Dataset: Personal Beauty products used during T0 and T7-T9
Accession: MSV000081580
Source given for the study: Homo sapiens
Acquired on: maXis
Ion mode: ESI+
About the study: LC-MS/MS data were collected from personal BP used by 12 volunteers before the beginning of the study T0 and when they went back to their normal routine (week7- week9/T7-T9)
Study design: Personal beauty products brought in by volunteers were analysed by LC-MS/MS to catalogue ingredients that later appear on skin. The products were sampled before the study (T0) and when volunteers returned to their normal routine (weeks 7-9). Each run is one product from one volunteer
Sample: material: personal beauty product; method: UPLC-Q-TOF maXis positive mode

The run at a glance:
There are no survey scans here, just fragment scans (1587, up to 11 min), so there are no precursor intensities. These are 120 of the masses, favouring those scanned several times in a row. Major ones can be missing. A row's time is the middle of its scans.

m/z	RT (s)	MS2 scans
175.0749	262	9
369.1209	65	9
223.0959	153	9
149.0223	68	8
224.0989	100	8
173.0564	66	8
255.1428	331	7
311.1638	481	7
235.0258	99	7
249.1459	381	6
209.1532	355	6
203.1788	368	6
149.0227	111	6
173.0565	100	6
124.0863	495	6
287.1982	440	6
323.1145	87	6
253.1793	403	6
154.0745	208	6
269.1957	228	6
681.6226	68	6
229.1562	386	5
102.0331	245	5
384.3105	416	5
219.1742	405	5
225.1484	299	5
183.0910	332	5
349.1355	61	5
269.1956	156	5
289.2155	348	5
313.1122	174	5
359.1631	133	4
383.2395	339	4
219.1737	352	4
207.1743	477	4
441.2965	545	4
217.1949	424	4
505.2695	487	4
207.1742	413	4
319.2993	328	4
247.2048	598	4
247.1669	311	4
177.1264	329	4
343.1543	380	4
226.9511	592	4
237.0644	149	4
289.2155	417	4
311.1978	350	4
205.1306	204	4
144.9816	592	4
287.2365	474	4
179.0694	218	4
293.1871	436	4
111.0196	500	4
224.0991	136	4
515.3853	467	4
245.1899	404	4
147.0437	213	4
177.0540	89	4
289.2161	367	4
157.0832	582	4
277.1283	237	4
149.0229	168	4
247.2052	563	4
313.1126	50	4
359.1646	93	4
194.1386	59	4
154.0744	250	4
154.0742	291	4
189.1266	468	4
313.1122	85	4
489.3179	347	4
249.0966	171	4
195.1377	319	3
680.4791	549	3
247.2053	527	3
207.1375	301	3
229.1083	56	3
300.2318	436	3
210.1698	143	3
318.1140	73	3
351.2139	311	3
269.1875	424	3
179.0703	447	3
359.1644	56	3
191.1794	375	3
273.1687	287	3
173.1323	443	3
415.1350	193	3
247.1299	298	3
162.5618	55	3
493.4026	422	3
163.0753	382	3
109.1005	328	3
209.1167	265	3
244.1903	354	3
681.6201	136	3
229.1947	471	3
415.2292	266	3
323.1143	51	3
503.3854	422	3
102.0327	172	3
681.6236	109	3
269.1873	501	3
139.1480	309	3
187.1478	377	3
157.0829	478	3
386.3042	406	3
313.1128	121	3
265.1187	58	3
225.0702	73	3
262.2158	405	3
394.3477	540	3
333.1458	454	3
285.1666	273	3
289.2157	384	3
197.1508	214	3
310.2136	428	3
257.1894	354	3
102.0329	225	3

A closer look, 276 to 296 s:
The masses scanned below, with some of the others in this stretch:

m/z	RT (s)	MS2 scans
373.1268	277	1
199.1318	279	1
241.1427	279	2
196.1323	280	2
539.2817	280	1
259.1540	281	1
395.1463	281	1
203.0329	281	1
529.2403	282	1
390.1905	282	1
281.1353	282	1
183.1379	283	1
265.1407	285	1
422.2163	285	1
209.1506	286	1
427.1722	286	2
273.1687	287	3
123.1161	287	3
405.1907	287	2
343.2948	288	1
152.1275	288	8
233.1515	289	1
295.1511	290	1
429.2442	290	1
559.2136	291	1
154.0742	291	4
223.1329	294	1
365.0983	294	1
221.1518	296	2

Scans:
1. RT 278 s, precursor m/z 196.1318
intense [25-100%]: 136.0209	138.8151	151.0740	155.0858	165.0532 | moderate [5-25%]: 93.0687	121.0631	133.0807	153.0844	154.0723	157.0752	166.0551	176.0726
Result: Ion formula probably C9H19NNaO2+. Another ion of the same compound would help confirm this. Much of the strong signal is not assigned to this ion.

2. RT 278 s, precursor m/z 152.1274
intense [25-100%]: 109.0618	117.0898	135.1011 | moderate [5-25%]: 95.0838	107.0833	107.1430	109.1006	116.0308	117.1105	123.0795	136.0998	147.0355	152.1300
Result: Ion C6H18NO3+, likely [M+NH4]+ of C6H14O3; structure open. This scan alone may not settle the call. Estimated probability 0.73.
Peaks: 135.1011 = C6H15O3+ (NH3 lost); 117.0898 = C6H13O2+ (H2O + NH3 lost)
Structure candidates for C6H14O3 [M+NH4]+, most likely first: 1,1'-oxydi-2-propanol, CC(O)COCC(C)O, p=12%; poly(propylene glycol) macromolecule, CC(O)COC(C)CO, p=9%; 3-(3-hydroxypropoxy)propan-1-ol, OCCCOCCCO, p=5%; not listed, p=74%

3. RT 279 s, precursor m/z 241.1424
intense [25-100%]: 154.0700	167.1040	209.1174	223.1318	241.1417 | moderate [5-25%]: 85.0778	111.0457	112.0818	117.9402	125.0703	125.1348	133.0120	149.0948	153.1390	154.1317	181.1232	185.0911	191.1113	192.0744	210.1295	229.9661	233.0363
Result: The ion is C13H21O4+. This scan alone may not settle the call. Much of the strong signal is not assigned to this ion.

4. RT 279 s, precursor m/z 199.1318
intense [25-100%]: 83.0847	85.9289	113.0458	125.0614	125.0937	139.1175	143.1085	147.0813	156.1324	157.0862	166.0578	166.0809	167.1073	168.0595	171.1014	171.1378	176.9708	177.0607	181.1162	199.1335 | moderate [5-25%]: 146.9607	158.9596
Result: Ion formula probably C11H19O3+. This scan alone may not settle the call. Much of the strong signal is not assigned to this ion.

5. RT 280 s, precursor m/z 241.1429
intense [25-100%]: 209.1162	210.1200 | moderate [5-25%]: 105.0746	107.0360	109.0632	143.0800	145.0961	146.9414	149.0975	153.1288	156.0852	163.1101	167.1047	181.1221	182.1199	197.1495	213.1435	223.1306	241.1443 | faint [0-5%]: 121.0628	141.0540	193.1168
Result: Ion C13H21O4+, likely [M+H]+ of C13H20O4; structure open. This scan alone may not settle the call. Estimated probability 0.92.
Peaks: 241.1443 = precursor; 209.1162 = C12H17O3+ (CH4O lost); 181.1221 = C11H17O2+ (C2H4O2 lost); 141.0540 = C7H9O3+

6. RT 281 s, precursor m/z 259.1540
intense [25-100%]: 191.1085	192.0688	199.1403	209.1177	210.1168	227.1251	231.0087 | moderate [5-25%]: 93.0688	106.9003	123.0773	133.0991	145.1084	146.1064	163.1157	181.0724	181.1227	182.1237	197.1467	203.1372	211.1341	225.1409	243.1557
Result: Ion formula probably C13H23O5+. Much of the strong signal is not assigned to this ion.

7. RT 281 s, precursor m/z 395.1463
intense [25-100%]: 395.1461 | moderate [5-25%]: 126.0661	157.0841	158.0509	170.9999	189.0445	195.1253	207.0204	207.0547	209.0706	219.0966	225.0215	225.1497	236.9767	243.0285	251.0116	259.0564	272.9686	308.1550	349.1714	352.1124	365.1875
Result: The ion is C21H24NaO6+. Another ion of the same compound would help confirm this.

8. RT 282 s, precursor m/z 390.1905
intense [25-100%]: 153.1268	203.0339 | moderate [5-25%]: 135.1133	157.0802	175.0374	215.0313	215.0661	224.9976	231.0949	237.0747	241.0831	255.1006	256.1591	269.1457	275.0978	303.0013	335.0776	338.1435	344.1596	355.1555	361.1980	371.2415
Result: Ion C21H28NO6+, likely [M+NH4]+ of C21H24O6; structure open. Estimated probability 0.92.
Peaks: 355.1555 = C21H23O5+ (H2O + NH3 lost); 255.1006 = C16H15O3+; 237.0747 = C12H13O5+; 203.0339 = C11H7O4+; 175.0374 = C10H7O3+; 153.1268 = C10H17O+
Structure candidates for C21H24O6 [M+NH4]+, most likely first: 6',7'-Dihydroxybergamottin, CC(=CCOc1c2ccoc2cc2oc(=O)ccc12)CCC(O)C(C)(C)O, p=46%; CC(=CCOc1cc(=O)oc2cc3occc3cc12)CCC(O)C(C)(C)O, p=9%; CC(=CCOc1c2occc2cc2ccc(=O)oc12)CCC(O)C(C)(C)O, p=7%; CC(=CCOc1c2occc2cc2ccc(=O)oc12)CC(O)CC(C)(C)O, p=6%; not listed, p=32%

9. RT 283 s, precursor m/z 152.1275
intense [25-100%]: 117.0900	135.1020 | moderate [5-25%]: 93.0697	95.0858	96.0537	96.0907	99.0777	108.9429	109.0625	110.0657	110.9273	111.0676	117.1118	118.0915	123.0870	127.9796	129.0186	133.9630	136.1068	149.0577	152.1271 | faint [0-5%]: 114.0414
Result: Ion C6H18NO3+, likely [M+NH4]+ of C6H14O3; structure open. This scan alone may not settle the call. Estimated probability 0.75.
Peaks: 152.1271 = precursor; 135.1020 = C6H15O3+ (NH3 lost); 117.0900 = C6H13O2+ (H2O + NH3 lost)
Structure candidates for C6H14O3 [M+NH4]+, most likely first: 1,1'-oxydi-2-propanol, CC(O)COCC(C)O, p=12%; poly(propylene glycol) macromolecule, CC(O)COC(C)CO, p=9%; 3-(3-hydroxypropoxy)propan-1-ol, OCCCOCCCO, p=5%; not listed, p=74%

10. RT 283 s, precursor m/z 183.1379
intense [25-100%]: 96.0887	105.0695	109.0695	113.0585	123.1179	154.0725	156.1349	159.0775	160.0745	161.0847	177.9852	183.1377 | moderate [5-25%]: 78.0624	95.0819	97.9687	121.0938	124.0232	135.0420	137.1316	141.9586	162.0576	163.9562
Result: Ion formula probably C11H19O2+. Much of the strong signal is not assigned to this ion.

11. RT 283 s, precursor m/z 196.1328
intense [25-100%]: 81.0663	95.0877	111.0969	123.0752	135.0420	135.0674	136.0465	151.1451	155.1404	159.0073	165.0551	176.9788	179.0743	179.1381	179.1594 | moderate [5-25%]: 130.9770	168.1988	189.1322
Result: Ion formula probably C9H19NNaO2+. Another ion of the same compound would help confirm this. Much of the strong signal is not assigned to this ion.

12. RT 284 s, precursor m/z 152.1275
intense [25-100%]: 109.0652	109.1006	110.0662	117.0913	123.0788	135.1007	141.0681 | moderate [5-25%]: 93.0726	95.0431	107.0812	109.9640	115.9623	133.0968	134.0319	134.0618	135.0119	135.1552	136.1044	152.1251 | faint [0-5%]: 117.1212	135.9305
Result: Ion formula probably C6H18NO3+. This scan alone may not settle the call. Much of the strong signal is not assigned to this ion.

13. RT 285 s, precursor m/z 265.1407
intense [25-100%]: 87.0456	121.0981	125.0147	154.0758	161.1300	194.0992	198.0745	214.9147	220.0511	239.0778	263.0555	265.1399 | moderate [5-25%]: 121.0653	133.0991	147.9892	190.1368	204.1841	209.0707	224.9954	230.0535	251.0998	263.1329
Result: Mass differences fit C5H8O4 to 133.0991.

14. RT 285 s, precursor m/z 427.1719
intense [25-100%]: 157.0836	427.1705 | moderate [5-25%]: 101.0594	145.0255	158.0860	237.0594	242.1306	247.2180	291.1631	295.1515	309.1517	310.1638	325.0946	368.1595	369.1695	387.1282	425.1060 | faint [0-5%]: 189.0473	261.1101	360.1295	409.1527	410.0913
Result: Ion formula probably C22H28NaO7+. Another ion of the same compound would help confirm this. Estimated probability 0.77.
Peaks: 427.1705 = precursor; 157.0836 = C6H14NaO3+; 145.0255 = C7H6NaO2+; 101.0594 = C5H9O2+

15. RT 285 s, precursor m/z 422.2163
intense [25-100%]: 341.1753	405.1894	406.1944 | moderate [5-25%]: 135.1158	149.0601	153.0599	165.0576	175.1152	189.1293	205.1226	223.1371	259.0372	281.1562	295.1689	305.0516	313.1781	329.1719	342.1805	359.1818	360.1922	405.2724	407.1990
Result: Ion formula probably C22H32NO7+. Estimated probability 0.78.
Peaks: 405.1894 = C22H29O7+ (NH3 lost); 359.1818 = C21H27O5+ (CH5NO2 lost); 341.1753 = C21H25O4+; 329.1719 = C20H25O4+ (C2H7NO3 lost); 313.1781 = C20H25O3+; 295.1689 = C20H23O2+; 205.1226 = C13H17O2+; 149.0601 = C9H9O2+; 135.1158 = C10H15+

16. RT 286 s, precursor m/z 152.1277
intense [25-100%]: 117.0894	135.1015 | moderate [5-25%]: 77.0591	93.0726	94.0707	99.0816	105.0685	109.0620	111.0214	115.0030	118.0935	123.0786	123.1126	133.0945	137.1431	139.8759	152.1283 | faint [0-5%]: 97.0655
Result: Ion C6H18NO3+, likely [M+NH4]+ of C6H14O3; structure open. This scan alone may not settle the call. Estimated probability 0.76.
Peaks: 152.1283 = precursor; 135.1015 = C6H15O3+ (NH3 lost); 99.0816 = C6H11O+ (2 H2O + NH3 lost); 77.0591 = C3H9O2+ (C3H9NO lost)
Structure candidates for C6H14O3 [M+NH4]+, most likely first: 1,1'-oxydi-2-propanol, CC(O)COCC(C)O, p=12%; poly(propylene glycol) macromolecule, CC(O)COC(C)CO, p=9%; 3-(3-hydroxypropoxy)propan-1-ol, OCCCOCCCO, p=5%; not listed, p=74%

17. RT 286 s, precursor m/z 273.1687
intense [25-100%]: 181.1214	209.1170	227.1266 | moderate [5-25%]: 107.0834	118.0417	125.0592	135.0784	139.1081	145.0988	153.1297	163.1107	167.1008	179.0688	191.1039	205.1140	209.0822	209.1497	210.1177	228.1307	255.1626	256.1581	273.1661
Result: Ion formula probably C14H25O5+. Estimated probability 0.57.
Peaks: 273.1661 = precursor; 227.1266 = C12H19O4+ (C2H6O lost); 209.1170 = C12H17O3+; 181.1214 = C11H17O2+ (C3H8O3 lost); 163.1107 = C11H15O+; 125.0592 = C7H9O2+

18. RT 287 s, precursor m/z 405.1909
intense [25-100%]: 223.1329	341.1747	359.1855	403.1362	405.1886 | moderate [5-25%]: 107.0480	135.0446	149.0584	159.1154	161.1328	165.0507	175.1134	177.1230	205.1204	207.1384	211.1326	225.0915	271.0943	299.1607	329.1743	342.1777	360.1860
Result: Ion formula probably C22H29O7+. Estimated probability 0.81.
Peaks: 405.1886 = precursor; 359.1855 = C21H27O5+ (CH2O2 lost); 341.1747 = C21H25O4+ (CH2O2 + H2O lost); 329.1743 = C20H25O4+ (C2H4O3 lost); 271.0943 = C16H15O4+; 225.0915 = C15H13O2+; 223.1329 = C13H19O3+; 211.1326 = C12H19O3+; 207.1384 = C13H19O2+; 205.1204 = C13H17O2+; 161.1328 = C12H17+; 159.1154 = C12H15+; 149.0584 = C9H9O2+; 135.0446 = C8H7O2+; 107.0480 = C7H7O+

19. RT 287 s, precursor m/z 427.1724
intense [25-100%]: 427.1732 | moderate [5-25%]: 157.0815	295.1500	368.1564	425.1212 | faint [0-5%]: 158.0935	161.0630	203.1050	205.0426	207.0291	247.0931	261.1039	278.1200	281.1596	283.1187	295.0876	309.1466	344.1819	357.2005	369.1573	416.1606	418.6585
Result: Ion formula probably C22H28NaO7+. Another ion of the same compound would help confirm this.

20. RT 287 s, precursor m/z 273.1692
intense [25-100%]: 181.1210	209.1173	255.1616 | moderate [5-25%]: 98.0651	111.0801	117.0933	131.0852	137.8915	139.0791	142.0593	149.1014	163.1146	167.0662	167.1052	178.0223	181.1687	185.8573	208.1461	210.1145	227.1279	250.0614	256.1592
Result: Ion C14H25O5+, likely [M+H]+ of C14H24O5; structure open. Estimated probability 0.79.
Peaks: 227.1279 = C12H19O4+ (C2H6O lost); 209.1173 = C12H17O3+; 181.1210 = C11H17O2+ (C3H8O3 lost); 167.1052 = C10H15O2+; 131.0852 = C10H11+; 111.0801 = C7H11O+

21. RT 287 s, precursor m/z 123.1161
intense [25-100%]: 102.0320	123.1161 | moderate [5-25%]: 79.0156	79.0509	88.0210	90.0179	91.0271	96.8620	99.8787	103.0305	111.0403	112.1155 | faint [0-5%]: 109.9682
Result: Ion formula probably C9H15+. May be an in-source fragment. Much of the strong signal is not assigned to this ion.

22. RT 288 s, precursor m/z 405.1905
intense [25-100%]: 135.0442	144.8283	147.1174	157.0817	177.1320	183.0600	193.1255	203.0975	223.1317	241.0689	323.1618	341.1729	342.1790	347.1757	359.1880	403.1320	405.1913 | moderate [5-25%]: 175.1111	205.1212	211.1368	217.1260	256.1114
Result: Ion formula probably C22H29O7+.

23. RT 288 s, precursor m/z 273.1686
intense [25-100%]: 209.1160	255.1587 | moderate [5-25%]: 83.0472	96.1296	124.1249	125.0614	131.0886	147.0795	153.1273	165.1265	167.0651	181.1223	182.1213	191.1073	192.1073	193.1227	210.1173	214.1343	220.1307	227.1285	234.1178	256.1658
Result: Ion C14H25O5+, likely [M+H]+ of C14H24O5; structure open. This scan alone may not settle the call. Estimated probability 0.73.
Peaks: 255.1587 = C14H23O4+ (H2O lost); 227.1285 = C12H19O4+ (C2H6O lost); 209.1160 = C12H17O3+; 193.1227 = C12H17O2+; 191.1073 = C12H15O2+; 181.1223 = C11H17O2+ (C3H8O3 lost); 165.1265 = C11H17O+; 153.1273 = C10H17O+; 147.0795 = C10H11O+

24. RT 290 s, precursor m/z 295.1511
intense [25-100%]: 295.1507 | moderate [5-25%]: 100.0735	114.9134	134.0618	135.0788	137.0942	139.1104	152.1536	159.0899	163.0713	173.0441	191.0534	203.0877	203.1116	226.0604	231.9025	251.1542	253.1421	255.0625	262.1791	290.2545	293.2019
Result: Elutes with scan 20, and the two masses fit one molecule, C14H24O5, as [M+H]+ there and [M+Na]+ here. So this ion is probably C14H24NaO5+.

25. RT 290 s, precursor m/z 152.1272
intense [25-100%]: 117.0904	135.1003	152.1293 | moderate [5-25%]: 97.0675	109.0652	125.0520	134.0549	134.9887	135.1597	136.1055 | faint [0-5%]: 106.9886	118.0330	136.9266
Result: Ion C6H18NO3+, likely [M+NH4]+ of C6H14O3; structure open. Estimated probability 0.78.
Peaks: 152.1293 = precursor; 135.1003 = C6H15O3+ (NH3 lost); 117.0904 = C6H13O2+ (H2O + NH3 lost)
Structure candidates for C6H14O3 [M+NH4]+, most likely first: 1,1'-oxydi-2-propanol, CC(O)COCC(C)O, p=17%; poly(propylene glycol) macromolecule, CC(O)COC(C)CO, p=12%; 3-(3-hydroxypropoxy)propan-1-ol, OCCCOCCCO, p=7%; not listed, p=64%

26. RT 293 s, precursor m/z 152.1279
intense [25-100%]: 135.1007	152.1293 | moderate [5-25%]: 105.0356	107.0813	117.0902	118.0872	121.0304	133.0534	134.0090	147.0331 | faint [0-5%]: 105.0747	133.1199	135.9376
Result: Ion C6H18NO3+, likely [M+NH4]+ of C6H14O3; structure open. This scan alone may not settle the call. Estimated probability 0.76.
Peaks: 152.1293 = precursor; 135.1007 = C6H15O3+ (NH3 lost); 117.0902 = C6H13O2+ (H2O + NH3 lost)
Structure candidates for C6H14O3 [M+NH4]+, most likely first: 1,1'-oxydi-2-propanol, CC(O)COCC(C)O, p=12%; poly(propylene glycol) macromolecule, CC(O)COC(C)CO, p=9%; 3-(3-hydroxypropoxy)propan-1-ol, OCCCOCCCO, p=5%; not listed, p=74%

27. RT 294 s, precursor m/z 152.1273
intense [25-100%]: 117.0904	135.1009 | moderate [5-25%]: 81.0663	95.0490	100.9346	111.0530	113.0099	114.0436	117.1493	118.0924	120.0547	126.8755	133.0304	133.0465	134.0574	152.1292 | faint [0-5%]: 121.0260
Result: Ion C6H18NO3+, likely [M+NH4]+ of C6H14O3; structure open. This scan alone may not settle the call. Estimated probability 0.74.
Peaks: 152.1292 = precursor; 135.1009 = C6H15O3+ (NH3 lost); 117.0904 = C6H13O2+ (H2O + NH3 lost)
Structure candidates for C6H14O3 [M+NH4]+, most likely first: 1,1'-oxydi-2-propanol, CC(O)COCC(C)O, p=12%; poly(propylene glycol) macromolecule, CC(O)COC(C)CO, p=9%; 3-(3-hydroxypropoxy)propan-1-ol, OCCCOCCCO, p=5%; not listed, p=74%

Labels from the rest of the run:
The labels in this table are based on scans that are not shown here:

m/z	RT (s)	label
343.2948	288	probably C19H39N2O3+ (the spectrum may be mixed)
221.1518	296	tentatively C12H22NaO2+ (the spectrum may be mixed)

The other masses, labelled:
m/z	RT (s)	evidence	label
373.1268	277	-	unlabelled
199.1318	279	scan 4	tentatively C11H19O3+ (the spectrum may be mixed)
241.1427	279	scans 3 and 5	probably C13H20O4 [M+H]+
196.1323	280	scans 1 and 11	tentatively C9H19NNaO2+ (the spectrum may be mixed)
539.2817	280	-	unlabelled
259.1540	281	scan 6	tentatively C13H23O5+ (the spectrum may be mixed)
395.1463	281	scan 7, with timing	probably [M+Na]+ of the molecule that gives 390.1905 (C21H24O6)
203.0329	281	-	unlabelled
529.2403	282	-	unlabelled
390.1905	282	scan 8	probably C21H24O6 [M+NH4]+
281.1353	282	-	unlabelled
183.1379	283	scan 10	tentatively C11H19O2+ (the spectrum may be mixed)
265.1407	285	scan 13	unlabelled
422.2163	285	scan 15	tentatively C22H32NO7+
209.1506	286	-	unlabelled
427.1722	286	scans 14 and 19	tentatively C22H28NaO7+
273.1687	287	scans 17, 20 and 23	probably C14H24O5 [M+H]+
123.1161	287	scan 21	tentatively C9H15+ (the spectrum may be mixed)
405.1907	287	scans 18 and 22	tentatively C22H29O7+
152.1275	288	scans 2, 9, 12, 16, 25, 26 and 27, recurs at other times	probably C6H14O3 [M+NH4]+ (perhaps background, or a peak's tail)
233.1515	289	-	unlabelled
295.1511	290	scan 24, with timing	probably [M+Na]+ of the molecule that gives 273.1687 (C14H24O5)
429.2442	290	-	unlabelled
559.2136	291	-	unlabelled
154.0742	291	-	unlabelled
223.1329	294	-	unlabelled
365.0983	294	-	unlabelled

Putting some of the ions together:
- At 282 s, 2 masses probably come from one molecule, C21H24O6: 390.1905 [M+NH4]+ and 395.1463 [M+Na]+.
- At 287 s, 2 masses probably come from one molecule, C14H24O5: 273.1687 [M+H]+ and 295.1511 [M+Na]+.